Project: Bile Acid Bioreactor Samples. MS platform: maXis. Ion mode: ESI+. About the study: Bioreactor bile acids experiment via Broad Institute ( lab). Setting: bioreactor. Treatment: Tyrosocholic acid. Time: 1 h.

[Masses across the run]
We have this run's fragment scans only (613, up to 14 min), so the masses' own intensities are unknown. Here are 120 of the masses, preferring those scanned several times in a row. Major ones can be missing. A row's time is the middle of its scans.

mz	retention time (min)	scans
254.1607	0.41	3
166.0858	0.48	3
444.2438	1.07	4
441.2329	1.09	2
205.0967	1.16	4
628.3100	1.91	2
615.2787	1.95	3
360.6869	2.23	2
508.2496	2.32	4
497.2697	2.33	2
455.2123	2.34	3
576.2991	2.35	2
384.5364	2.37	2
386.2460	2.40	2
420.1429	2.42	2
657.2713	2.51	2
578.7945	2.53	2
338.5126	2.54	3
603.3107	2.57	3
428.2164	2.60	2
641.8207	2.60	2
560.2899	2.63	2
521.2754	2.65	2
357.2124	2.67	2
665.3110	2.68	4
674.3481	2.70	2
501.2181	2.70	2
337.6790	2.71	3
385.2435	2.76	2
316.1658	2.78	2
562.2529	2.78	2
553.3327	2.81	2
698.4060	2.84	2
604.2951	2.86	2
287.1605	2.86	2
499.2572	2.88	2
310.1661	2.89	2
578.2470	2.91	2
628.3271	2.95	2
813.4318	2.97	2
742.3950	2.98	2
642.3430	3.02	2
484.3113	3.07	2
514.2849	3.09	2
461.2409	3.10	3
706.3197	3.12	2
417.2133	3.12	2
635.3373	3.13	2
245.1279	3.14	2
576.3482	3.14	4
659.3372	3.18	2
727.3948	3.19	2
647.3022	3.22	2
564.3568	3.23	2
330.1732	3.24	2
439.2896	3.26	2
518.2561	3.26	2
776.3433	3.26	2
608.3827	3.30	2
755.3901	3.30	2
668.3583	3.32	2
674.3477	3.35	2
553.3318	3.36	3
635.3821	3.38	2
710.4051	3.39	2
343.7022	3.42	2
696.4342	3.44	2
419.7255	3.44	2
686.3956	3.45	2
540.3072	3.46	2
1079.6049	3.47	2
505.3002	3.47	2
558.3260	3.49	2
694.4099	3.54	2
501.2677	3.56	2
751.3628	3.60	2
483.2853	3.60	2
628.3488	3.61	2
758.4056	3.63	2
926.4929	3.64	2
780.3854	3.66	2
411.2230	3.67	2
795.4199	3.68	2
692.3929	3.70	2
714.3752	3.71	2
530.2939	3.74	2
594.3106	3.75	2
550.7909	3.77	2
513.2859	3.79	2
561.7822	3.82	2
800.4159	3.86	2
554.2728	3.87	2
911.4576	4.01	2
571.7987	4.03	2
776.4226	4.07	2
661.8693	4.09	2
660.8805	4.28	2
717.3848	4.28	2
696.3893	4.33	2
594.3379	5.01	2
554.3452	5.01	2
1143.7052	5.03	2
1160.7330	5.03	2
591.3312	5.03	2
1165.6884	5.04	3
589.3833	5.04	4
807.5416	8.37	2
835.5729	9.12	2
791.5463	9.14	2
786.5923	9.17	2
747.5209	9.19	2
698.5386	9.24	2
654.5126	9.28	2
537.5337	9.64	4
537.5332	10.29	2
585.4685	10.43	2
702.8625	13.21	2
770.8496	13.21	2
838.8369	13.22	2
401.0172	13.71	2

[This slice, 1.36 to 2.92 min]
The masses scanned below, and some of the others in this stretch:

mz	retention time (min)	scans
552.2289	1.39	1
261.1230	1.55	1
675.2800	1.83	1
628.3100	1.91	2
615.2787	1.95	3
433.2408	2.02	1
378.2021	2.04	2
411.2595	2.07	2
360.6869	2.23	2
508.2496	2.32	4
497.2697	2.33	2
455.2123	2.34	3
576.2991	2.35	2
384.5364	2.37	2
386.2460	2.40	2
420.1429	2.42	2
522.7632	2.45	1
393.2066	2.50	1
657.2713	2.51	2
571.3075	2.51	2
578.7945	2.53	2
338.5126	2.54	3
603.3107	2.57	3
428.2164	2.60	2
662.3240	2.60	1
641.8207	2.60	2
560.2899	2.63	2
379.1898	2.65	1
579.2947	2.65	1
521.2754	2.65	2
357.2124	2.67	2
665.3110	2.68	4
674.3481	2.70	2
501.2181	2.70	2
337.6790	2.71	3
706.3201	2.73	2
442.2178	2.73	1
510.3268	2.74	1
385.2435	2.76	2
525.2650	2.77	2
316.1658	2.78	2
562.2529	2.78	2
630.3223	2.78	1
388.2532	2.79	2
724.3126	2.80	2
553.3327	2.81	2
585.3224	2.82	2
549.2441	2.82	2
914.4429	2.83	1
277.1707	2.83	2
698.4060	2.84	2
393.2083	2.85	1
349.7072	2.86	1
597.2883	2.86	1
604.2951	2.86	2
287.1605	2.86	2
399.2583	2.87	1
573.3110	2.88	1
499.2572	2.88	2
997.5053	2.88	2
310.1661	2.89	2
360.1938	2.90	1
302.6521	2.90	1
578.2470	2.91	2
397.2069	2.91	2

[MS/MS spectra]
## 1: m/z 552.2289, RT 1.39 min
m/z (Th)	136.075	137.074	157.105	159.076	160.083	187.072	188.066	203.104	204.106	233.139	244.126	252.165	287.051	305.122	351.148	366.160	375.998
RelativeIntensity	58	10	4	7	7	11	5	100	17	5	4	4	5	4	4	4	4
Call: Tentatively CC(NC(=O)C(N)CC(=O)O)C(=O)NC(Cc1ccc(O)cc1)C(=O)N1CCCC1C(=O)NC(CO)C(=O)O or a related isomer (C24H33N5O10, [M+H]+). Confidence 0.53.
Assigned peaks:
136.075: C8H10NO+
159.076: C6H11N2O3+
187.072: C7H11N2O4+
188.066: C6H10N3O4+
203.104: C8H15N2O4+
366.160: C12H24N5O8+

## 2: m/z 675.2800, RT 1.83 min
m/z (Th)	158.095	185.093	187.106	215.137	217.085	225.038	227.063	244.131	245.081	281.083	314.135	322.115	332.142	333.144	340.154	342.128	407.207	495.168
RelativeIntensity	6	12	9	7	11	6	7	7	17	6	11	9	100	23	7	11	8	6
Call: C27H43N6O14+; most likely C27H42N6O14 as [M+H]+. No structure assigned. This scan alone may not settle the call. Confidence 0.81.
Assigned peaks:
158.095: C11H12N+
185.093: C8H13N2O3+

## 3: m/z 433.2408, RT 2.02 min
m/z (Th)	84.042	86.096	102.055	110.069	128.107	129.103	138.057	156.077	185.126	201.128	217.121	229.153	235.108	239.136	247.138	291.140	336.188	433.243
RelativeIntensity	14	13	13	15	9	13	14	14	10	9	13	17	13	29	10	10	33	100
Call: Tentatively CC(C)C(N)C(=O)NC(C(=O)N1CCCC1C(=O)N1CCCC1C(=O)O)C(C)C or a related isomer (C20H34N4O5, [M+Na]+). Another ion of the same compound would help confirm this. Confidence 0.67.
Assigned peaks:
84.042: C2H7NNaO+
86.096: C5H12N+
102.055: C4H8NO2+
110.069: C3H9N3Na+
128.107: C7H14NO+
129.103: C6H13N2O+
138.057: C7H8NO2+
185.126: C7H18N2NaO2+
201.128: C14H17O+
291.140: C12H20N4NaO3+
433.243: precursor

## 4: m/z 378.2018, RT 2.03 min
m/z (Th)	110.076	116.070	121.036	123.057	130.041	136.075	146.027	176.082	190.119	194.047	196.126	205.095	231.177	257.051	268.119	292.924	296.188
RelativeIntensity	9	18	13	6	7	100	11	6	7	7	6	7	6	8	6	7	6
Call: Tentative composition C19H28N3O5+. Confidence 0.65.
Structure candidates for C19H27N3O5 [M+H]+, most likely first:
Val-Tyr-Pro, CC(C)C(N)C(=O)NC(Cc1ccc(O)cc1)C(=O)N1CCCC1C(=O)O: 0.12
Tyr-Val-Pro, CC(C)C(NC(=O)C(N)Cc1ccc(O)cc1)C(=O)N1CCCC1C(=O)O: 0.09
something else: 0.79
Assigned peaks:
116.070: C5H10NO2+
136.075: C8H10NO+
176.082: C9H10N3O+
190.119: C7H16N3O3+
268.119: C13H18NO5+

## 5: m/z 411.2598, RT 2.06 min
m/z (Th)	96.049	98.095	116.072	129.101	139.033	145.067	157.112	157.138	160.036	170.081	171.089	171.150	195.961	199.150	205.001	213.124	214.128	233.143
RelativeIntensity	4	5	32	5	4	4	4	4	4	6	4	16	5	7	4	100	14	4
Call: Comes out with scan 3, and the two masses fit one molecule, C20H34N4O5, as [M+Na]+ there and [M+H]+ here. Likely CC(C)C(N)C(=O)NC(C(=O)N1CCCC1C(=O)N1CCCC1C(=O)O)C(C)C or a close isomer (C20H34N4O5, [M+H]+). Confidence 0.75. Likely class: Polypeptides.
Assigned peaks:
98.095: C6H12N+
116.072: C5H10NO2+
129.101: C6H13N2O+
160.036: C4H6N3O4+
170.081: C8H12NO3+
171.150: C9H19N2O+
199.150: C15H19+
213.124: C10H17N2O3+

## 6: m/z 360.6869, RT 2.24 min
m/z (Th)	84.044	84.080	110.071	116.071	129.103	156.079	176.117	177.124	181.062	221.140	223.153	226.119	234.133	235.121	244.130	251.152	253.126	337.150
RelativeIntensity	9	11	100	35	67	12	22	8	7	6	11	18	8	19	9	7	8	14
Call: Low-mass fragments fit 116.071 C5H10NO2+, 84.080 C5H10N+.

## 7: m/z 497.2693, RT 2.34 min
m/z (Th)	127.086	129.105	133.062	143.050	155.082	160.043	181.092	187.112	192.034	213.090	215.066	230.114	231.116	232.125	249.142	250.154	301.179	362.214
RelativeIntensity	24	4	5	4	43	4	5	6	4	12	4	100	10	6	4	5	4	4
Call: Tentatively CCC(C)C(NC(=O)C1CCCN1C(=O)CN)C(=O)N1CCCC1C(=O)NC(CC(N)=O)C(=O)O or a related isomer (C22H36N6O7, [M+H]+). Confidence 0.52. Likely class: Polypeptides.
Assigned peaks:
127.086: C6H11N2O+
133.062: C4H9N2O3+
155.082: C7H11N2O2+
181.092: C4H13N4O4+
187.112: C13H15O+
230.114: C9H16N3O4+
250.154: C13H20N3O2+
362.214: C17H32NO7+

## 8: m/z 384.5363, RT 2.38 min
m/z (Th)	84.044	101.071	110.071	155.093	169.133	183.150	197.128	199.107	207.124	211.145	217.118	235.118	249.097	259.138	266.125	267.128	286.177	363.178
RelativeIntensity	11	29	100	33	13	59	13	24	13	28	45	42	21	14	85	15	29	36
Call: Low-mass fragments fit 101.071 C4H9N2O+.

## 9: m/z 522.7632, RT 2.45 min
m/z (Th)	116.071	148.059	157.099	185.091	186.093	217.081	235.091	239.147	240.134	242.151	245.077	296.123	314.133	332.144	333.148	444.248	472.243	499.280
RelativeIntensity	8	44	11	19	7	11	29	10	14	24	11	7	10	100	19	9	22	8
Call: Low-mass fragments fit 116.071 C5H10NO2+.

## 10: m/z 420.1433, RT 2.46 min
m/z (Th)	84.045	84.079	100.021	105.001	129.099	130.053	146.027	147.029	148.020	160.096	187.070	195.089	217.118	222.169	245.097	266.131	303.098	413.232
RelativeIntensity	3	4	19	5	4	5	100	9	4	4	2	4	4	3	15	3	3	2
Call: C16H26N3O8S+; most likely C16H25N3O8S as [M+H]+. No structure assigned. Confidence 0.76.
Assigned peaks:
84.079: C5H10N+
100.021: C4H6NS+
105.001: C3H5O2S+
146.027: C5H8NO2S+

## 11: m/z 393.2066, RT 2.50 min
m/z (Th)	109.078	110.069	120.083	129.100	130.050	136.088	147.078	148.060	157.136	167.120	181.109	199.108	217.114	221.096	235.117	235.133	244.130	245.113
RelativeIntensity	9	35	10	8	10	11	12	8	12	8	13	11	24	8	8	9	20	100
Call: Low-mass fragments fit 167.120 C9H15N2O+, 109.078 C6H9N2+.

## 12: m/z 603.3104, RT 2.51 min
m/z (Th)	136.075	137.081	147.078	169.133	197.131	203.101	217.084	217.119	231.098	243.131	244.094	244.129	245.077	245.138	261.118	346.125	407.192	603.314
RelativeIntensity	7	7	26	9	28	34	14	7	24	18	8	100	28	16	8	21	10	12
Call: Likely CC(C)C(N)C(=O)N1CCCC1C(=O)NC(Cc1ccc(O)cc1)C(=O)N1CCCC1C(=O)NC(CCC(N)=O)C(=O)O or a close isomer (C29H42N6O8, [M+H]+). Confidence 0.72.
Assigned peaks:
136.075: C8H10NO+
147.078: C5H11N2O3+
169.133: C9H17N2O+
197.131: C15H17+
243.131: C6H19N4O6+
244.094: C9H14N3O5+
244.129: C10H18N3O4+
603.314: precursor

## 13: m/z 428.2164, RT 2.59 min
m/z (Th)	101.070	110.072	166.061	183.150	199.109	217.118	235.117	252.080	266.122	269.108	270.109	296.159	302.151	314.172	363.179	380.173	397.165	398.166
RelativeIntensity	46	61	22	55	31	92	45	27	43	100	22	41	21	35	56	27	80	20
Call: Low-mass fragments fit 101.070 C4H9N2O+.

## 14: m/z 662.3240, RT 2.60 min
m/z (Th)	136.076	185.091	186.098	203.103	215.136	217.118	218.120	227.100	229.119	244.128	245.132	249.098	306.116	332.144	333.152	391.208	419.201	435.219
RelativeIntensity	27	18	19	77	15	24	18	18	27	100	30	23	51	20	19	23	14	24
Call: C29H44N9O9+; most likely C29H43N9O9 as [M+H]+. No structure assigned. This scan alone may not settle the call. Confidence 0.72.
Assigned peaks:
136.076: C8H10NO+
186.098: C6H12N5O2+
218.120: C13H16NO2+

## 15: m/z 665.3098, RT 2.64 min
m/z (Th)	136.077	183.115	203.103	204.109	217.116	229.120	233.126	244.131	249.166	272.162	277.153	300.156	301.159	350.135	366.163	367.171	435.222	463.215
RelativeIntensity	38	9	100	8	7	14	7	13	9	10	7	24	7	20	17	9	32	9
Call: C30H45N6O11+; most likely C30H44N6O11 as [M+H]+. No structure assigned. Confidence 0.76.
Assigned peaks:
136.077: C8H10NO+
300.156: C13H22N3O5+

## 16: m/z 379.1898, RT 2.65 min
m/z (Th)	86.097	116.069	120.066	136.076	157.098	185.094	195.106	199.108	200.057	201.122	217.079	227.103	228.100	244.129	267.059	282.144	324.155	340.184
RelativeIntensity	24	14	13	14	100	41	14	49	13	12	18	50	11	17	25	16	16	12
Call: Low-mass fragments fit 116.069 C5H10NO2+, 86.097 C5H12N+. Often a marker: 86.097 (leucine or isoleucine immonium); isomers are possible.

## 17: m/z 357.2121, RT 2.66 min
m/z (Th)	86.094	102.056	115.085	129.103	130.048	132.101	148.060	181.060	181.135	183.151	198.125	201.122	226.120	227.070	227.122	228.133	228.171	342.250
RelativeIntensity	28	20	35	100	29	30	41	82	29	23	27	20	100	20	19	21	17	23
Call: Tentative composition C16H29N4O5+. Confidence 0.81.
Assigned peaks:
102.056: C4H8NO2+
115.085: C5H11N2O+
129.103: C6H13N2O+
132.101: C6H14NO2+
148.060: C5H10NO4+
181.060: C8H9N2O3+
181.135: C10H17N2O+
183.151: C10H19N2O+
201.122: C9H17N2O3+
228.133: C10H18N3O3+
228.171: C11H22N3O2+

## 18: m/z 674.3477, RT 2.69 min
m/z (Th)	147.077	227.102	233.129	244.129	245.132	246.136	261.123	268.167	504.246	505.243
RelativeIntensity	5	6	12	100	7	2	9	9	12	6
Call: Tentatively CC(N)C(=O)NC(C(=O)N1CCCC1C(=O)NC(Cc1ccc(O)cc1)C(=O)N1CCCC1C(=O)NC(CCC(N)=O)C(=O)O)C(C)C or a related isomer (C32H47N7O9, [M+H]+). Confidence 0.50.
Assigned peaks:
147.077: C5H11N2O3+
233.129: C13H17N2O2+
261.123: C14H17N2O3+

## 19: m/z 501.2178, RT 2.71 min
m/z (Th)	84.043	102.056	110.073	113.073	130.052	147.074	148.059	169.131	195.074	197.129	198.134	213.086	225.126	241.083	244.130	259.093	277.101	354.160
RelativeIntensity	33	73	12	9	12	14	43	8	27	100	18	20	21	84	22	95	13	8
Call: C21H33N4O10+; most likely C21H32N4O10 as [M+H]+. No structure assigned. Confidence 0.85. Likely class: Polypeptides.
Structure candidates for C21H32N4O10 [M+H]+, most likely first:
CC(C)CC(NC(=O)C1CCC(=O)N1)C(=O)NC(CCC(=O)O)C(=O)NC(CCC(=O)O)C(=O)O (in silico): 0.08
CCC(C)C(NC(=O)C1CCC(=O)N1)C(=O)NC(CCC(=O)O)C(=O)NC(CCC(=O)O)C(=O)O (in silico): 0.07
something else: 0.85
Assigned peaks:
102.056: C4H8NO2+
148.059: C5H10NO4+
169.131: C9H17N2O+
197.129: C10H17N2O2+
213.086: C9H13N2O4+
225.126: C16H17O+
244.130: C10H18N3O4+
259.093: C10H15N2O6+

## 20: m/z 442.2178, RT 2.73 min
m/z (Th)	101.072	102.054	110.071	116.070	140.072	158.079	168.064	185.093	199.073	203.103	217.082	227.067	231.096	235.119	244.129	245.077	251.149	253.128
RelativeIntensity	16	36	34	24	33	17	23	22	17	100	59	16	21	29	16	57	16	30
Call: Candidate ion formulas, none certain: C20H32N3O8+ 0.11; C24H32N3O3S+ 0.09. Low-mass fragments fit 116.070 C5H10NO2+, 102.054 C4H8NO2+, 101.072 C4H9N2O+.

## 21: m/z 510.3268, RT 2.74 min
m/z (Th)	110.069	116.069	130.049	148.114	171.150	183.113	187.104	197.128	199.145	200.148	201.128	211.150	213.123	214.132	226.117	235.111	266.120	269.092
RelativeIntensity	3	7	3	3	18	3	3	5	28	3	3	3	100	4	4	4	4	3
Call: Likely CC(C)C(N)C(=O)NC(C(=O)NC(C(=O)N1CCCC1C(=O)N1CCCC1C(=O)O)C(C)C)C(C)C or a close isomer (C25H43N5O6, [M+H]+). Confidence 0.74. Likely class: Polypeptides.
Assigned peaks:
171.150: C9H19N2O+
197.128: C10H17N2O2+
199.145: C10H19N2O2+
213.123: C10H17N2O3+
266.120: C17H16NO2+

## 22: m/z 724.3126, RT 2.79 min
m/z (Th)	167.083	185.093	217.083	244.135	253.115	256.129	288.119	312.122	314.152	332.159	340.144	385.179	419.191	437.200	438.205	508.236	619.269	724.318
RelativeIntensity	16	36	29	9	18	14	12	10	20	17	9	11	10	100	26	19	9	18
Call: C31H46N7O13+; most likely C31H45N7O13 as [M+H]+. No structure assigned. Confidence 0.89. Likely class: Polypeptides.
Structure candidates for C31H45N7O13 [M+H]+, most likely first:
CC(NC(=O)C(CCC(=O)O)NC(=O)C(N)CO)C(=O)N1CCCC1C(=O)NC(CO)C(=O)NC(Cc1ccccc1)C(=O)NC(CO)C(=O)O (in silico): 0.16
CC(NC(=O)C(CO)NC(=O)C(N)CCC(=O)O)C(=O)N1CCCC1C(=O)NC(CO)C(=O)NC(Cc1ccccc1)C(=O)NC(CO)C(=O)O (in silico): 0.04
something else: 0.80
Assigned peaks:
167.083: C8H11N2O2+
185.093: C8H13N2O3+
619.269: C28H39N6O10+
724.318: precursor

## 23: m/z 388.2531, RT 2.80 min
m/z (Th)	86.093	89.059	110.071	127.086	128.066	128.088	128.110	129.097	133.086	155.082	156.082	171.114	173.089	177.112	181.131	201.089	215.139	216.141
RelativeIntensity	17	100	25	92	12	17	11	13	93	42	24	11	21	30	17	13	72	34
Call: Low-mass fragments fit 89.059 C4H9O2+. Often a marker: 89.059 (polyethylene glycol unit); isomers are possible.

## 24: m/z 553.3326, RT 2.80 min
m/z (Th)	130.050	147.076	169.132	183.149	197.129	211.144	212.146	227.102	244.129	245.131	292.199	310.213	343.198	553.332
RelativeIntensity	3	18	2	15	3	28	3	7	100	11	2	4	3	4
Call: Tentatively CC(C)CC(N)C(=O)N1CCCC1C(=O)NC(C(=O)N1CCCC1C(=O)NC(CCC(N)=O)C(=O)O)C(C)C or a related isomer (C26H44N6O7, [M+H]+). Confidence 0.54.
Assigned peaks:
147.076: C5H11N2O3+
183.149: C10H19N2O+
211.144: C11H19N2O2+
244.129: C10H18N3O4+
553.332: precursor

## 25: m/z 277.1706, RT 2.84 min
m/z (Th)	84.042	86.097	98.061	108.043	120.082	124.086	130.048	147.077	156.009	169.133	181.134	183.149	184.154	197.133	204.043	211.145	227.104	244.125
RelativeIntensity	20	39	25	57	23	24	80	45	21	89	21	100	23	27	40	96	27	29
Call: Low-mass fragments fit 86.097 C5H12N+. Often a marker: 86.097 (leucine or isoleucine immonium); isomers are possible.

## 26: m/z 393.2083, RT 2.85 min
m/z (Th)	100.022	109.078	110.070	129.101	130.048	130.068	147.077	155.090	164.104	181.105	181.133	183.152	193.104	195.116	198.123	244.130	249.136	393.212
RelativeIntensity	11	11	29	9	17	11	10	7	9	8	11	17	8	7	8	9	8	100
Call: No annotation.

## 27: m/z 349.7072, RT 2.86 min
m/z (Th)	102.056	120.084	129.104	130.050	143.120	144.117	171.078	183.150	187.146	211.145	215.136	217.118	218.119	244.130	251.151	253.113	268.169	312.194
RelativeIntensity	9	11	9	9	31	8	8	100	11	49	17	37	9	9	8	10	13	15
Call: Low-mass fragments fit 143.120 C7H15N2O+, 102.056 C4H8NO2+.

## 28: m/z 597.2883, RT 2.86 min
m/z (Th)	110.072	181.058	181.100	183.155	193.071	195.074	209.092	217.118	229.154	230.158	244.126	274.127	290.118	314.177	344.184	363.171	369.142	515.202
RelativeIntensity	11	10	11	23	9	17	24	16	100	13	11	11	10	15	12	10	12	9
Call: C26H41N6O10+; most likely C26H40N6O10 as [M+H]+. No structure assigned. This scan alone may not settle the call. Confidence 0.89.
Structure candidates for C26H40N6O10 [M+H]+, most likely first:
CCC(C)C(NC(=O)C1CCCN1C(=O)C(CCC(N)=O)NC(=O)C(CCC(=O)O)NC(=O)C1CCC(=O)N1)C(=O)O (in silico): 0.10
something else: 0.90
Assigned peaks:
110.072: C5H8N3+
181.100: C14H13+
209.092: C10H13N2O3+
229.154: C11H21N2O3+
314.177: C19H24NO3+
363.171: C10H27N4O10+
369.142: C15H21N4O7+

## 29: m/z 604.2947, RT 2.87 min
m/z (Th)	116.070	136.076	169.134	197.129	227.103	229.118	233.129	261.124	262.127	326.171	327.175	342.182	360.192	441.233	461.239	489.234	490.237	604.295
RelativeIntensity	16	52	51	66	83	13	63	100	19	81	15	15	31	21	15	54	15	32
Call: Likely beta-casochemotide-1, CC(C)C(NC(=O)C1CCCN1C(=O)C(N)Cc1ccc(O)cc1)C(=O)NC(CCC(=O)O)C(=O)N1CCCC1C(=O)O or a close isomer (C29H41N5O9, [M+H]+). Confidence 0.74. Likely class: Polypeptides.
Assigned peaks:
116.070: C5H10NO2+
136.076: C8H10NO+
169.134: C9H17N2O+
197.129: C10H17N2O2+
227.103: C10H15N2O4+
229.118: C10H17N2O4+
233.129: C13H17N2O2+
261.124: C14H17N2O3+
326.171: C15H24N3O5+
342.182: C19H24N3O3+
489.234: C24H33N4O7+
604.295: precursor

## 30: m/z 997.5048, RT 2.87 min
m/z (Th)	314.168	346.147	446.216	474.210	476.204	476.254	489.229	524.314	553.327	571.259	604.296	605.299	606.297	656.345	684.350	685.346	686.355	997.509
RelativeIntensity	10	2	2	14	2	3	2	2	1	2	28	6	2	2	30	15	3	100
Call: Tentative composition C46H69N12O13+. Confidence 0.58.

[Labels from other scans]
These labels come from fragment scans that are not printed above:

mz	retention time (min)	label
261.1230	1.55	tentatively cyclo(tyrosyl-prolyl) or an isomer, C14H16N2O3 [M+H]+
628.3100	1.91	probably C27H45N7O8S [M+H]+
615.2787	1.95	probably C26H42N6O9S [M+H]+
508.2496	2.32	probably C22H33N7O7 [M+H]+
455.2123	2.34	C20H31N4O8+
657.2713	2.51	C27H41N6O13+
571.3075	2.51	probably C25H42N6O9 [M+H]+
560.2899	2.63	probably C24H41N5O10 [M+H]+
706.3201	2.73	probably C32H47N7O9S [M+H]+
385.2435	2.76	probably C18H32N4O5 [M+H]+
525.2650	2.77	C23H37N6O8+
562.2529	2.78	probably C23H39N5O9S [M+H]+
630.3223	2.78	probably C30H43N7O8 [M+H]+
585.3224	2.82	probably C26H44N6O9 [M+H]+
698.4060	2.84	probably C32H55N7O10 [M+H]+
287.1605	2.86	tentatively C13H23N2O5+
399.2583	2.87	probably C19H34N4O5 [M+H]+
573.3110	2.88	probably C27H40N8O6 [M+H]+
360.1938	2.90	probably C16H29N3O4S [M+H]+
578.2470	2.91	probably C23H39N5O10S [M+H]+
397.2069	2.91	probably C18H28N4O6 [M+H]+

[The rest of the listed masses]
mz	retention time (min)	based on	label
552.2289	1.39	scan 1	tentatively CC(NC(=O)C(N)CC(=O)O)C(=O)NC(Cc1ccc(O)cc1)C(=O)N1CCCC1C(=O)NC(CO)C(=O)O or an isomer, C24H33N5O10 [M+H]+
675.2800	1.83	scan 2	probably C27H42N6O14 [M+H]+
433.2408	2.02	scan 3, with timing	probably [M+Na]+ of the molecule that gives 411.2595 (C20H34N4O5)
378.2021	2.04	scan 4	tentatively C19H28N3O5+
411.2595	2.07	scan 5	likely CC(C)C(N)C(=O)NC(C(=O)N1CCCC1C(=O)N1CCCC1C(=O)O)C(C)C or an isomer, C20H34N4O5 [M+H]+
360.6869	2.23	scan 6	not assigned
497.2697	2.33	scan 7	tentatively CCC(C)C(NC(=O)C1CCCN1C(=O)CN)C(=O)N1CCCC1C(=O)NC(CC(N)=O)C(=O)O or an isomer, C22H36N6O7 [M+H]+
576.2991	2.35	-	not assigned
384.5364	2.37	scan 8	not assigned
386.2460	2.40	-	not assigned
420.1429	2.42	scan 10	probably C16H25N3O8S [M+H]+
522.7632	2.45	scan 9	not assigned
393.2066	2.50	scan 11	not assigned
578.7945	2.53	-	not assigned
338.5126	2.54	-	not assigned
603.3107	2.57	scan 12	likely CC(C)C(N)C(=O)N1CCCC1C(=O)NC(Cc1ccc(O)cc1)C(=O)N1CCCC1C(=O)NC(CCC(N)=O)C(=O)O or an isomer, C29H42N6O8 [M+H]+
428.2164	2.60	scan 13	not assigned
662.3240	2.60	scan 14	probably C29H43N9O9 [M+H]+
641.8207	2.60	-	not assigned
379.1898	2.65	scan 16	not assigned
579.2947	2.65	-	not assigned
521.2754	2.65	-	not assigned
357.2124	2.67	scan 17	tentatively C16H29N4O5+
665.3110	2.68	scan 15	probably C30H44N6O11 [M+H]+
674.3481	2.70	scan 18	tentatively CC(N)C(=O)NC(C(=O)N1CCCC1C(=O)NC(Cc1ccc(O)cc1)C(=O)N1CCCC1C(=O)NC(CCC(N)=O)C(=O)O)C(C)C or an isomer, C32H47N7O9 [M+H]+
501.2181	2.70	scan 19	probably C21H32N4O10 [M+H]+
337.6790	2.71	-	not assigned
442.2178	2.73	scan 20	not assigned
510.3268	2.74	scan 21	likely CC(C)C(N)C(=O)NC(C(=O)NC(C(=O)N1CCCC1C(=O)N1CCCC1C(=O)O)C(C)C)C(C)C or an isomer, C25H43N5O6 [M+H]+
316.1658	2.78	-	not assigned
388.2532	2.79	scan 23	not assigned
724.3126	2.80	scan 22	probably C31H45N7O13 [M+H]+
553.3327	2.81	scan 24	tentatively CC(C)CC(N)C(=O)N1CCCC1C(=O)NC(C(=O)N1CCCC1C(=O)NC(CCC(N)=O)C(=O)O)C(C)C or an isomer, C26H44N6O7 [M+H]+
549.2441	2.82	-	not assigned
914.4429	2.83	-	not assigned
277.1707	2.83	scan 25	not assigned
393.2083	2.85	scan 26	not assigned
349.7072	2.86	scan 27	not assigned
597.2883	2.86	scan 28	probably C26H40N6O10 [M+H]+
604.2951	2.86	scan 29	likely beta-casochemotide-1 or an isomer, C29H41N5O9 [M+H]+
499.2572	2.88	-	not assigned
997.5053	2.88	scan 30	tentatively C46H69N12O13+
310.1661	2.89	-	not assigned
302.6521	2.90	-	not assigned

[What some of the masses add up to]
- At 2.07 min, 2 masses probably come from one molecule, likely CC(C)C(N)C(=O)NC(C(=O)N1CCCC1C(=O)N1CCCC1C(=O)O)C(C)C or an isomer (C20H34N4O5): 411.2595 [M+H]+ and 433.2408 [M+Na]+.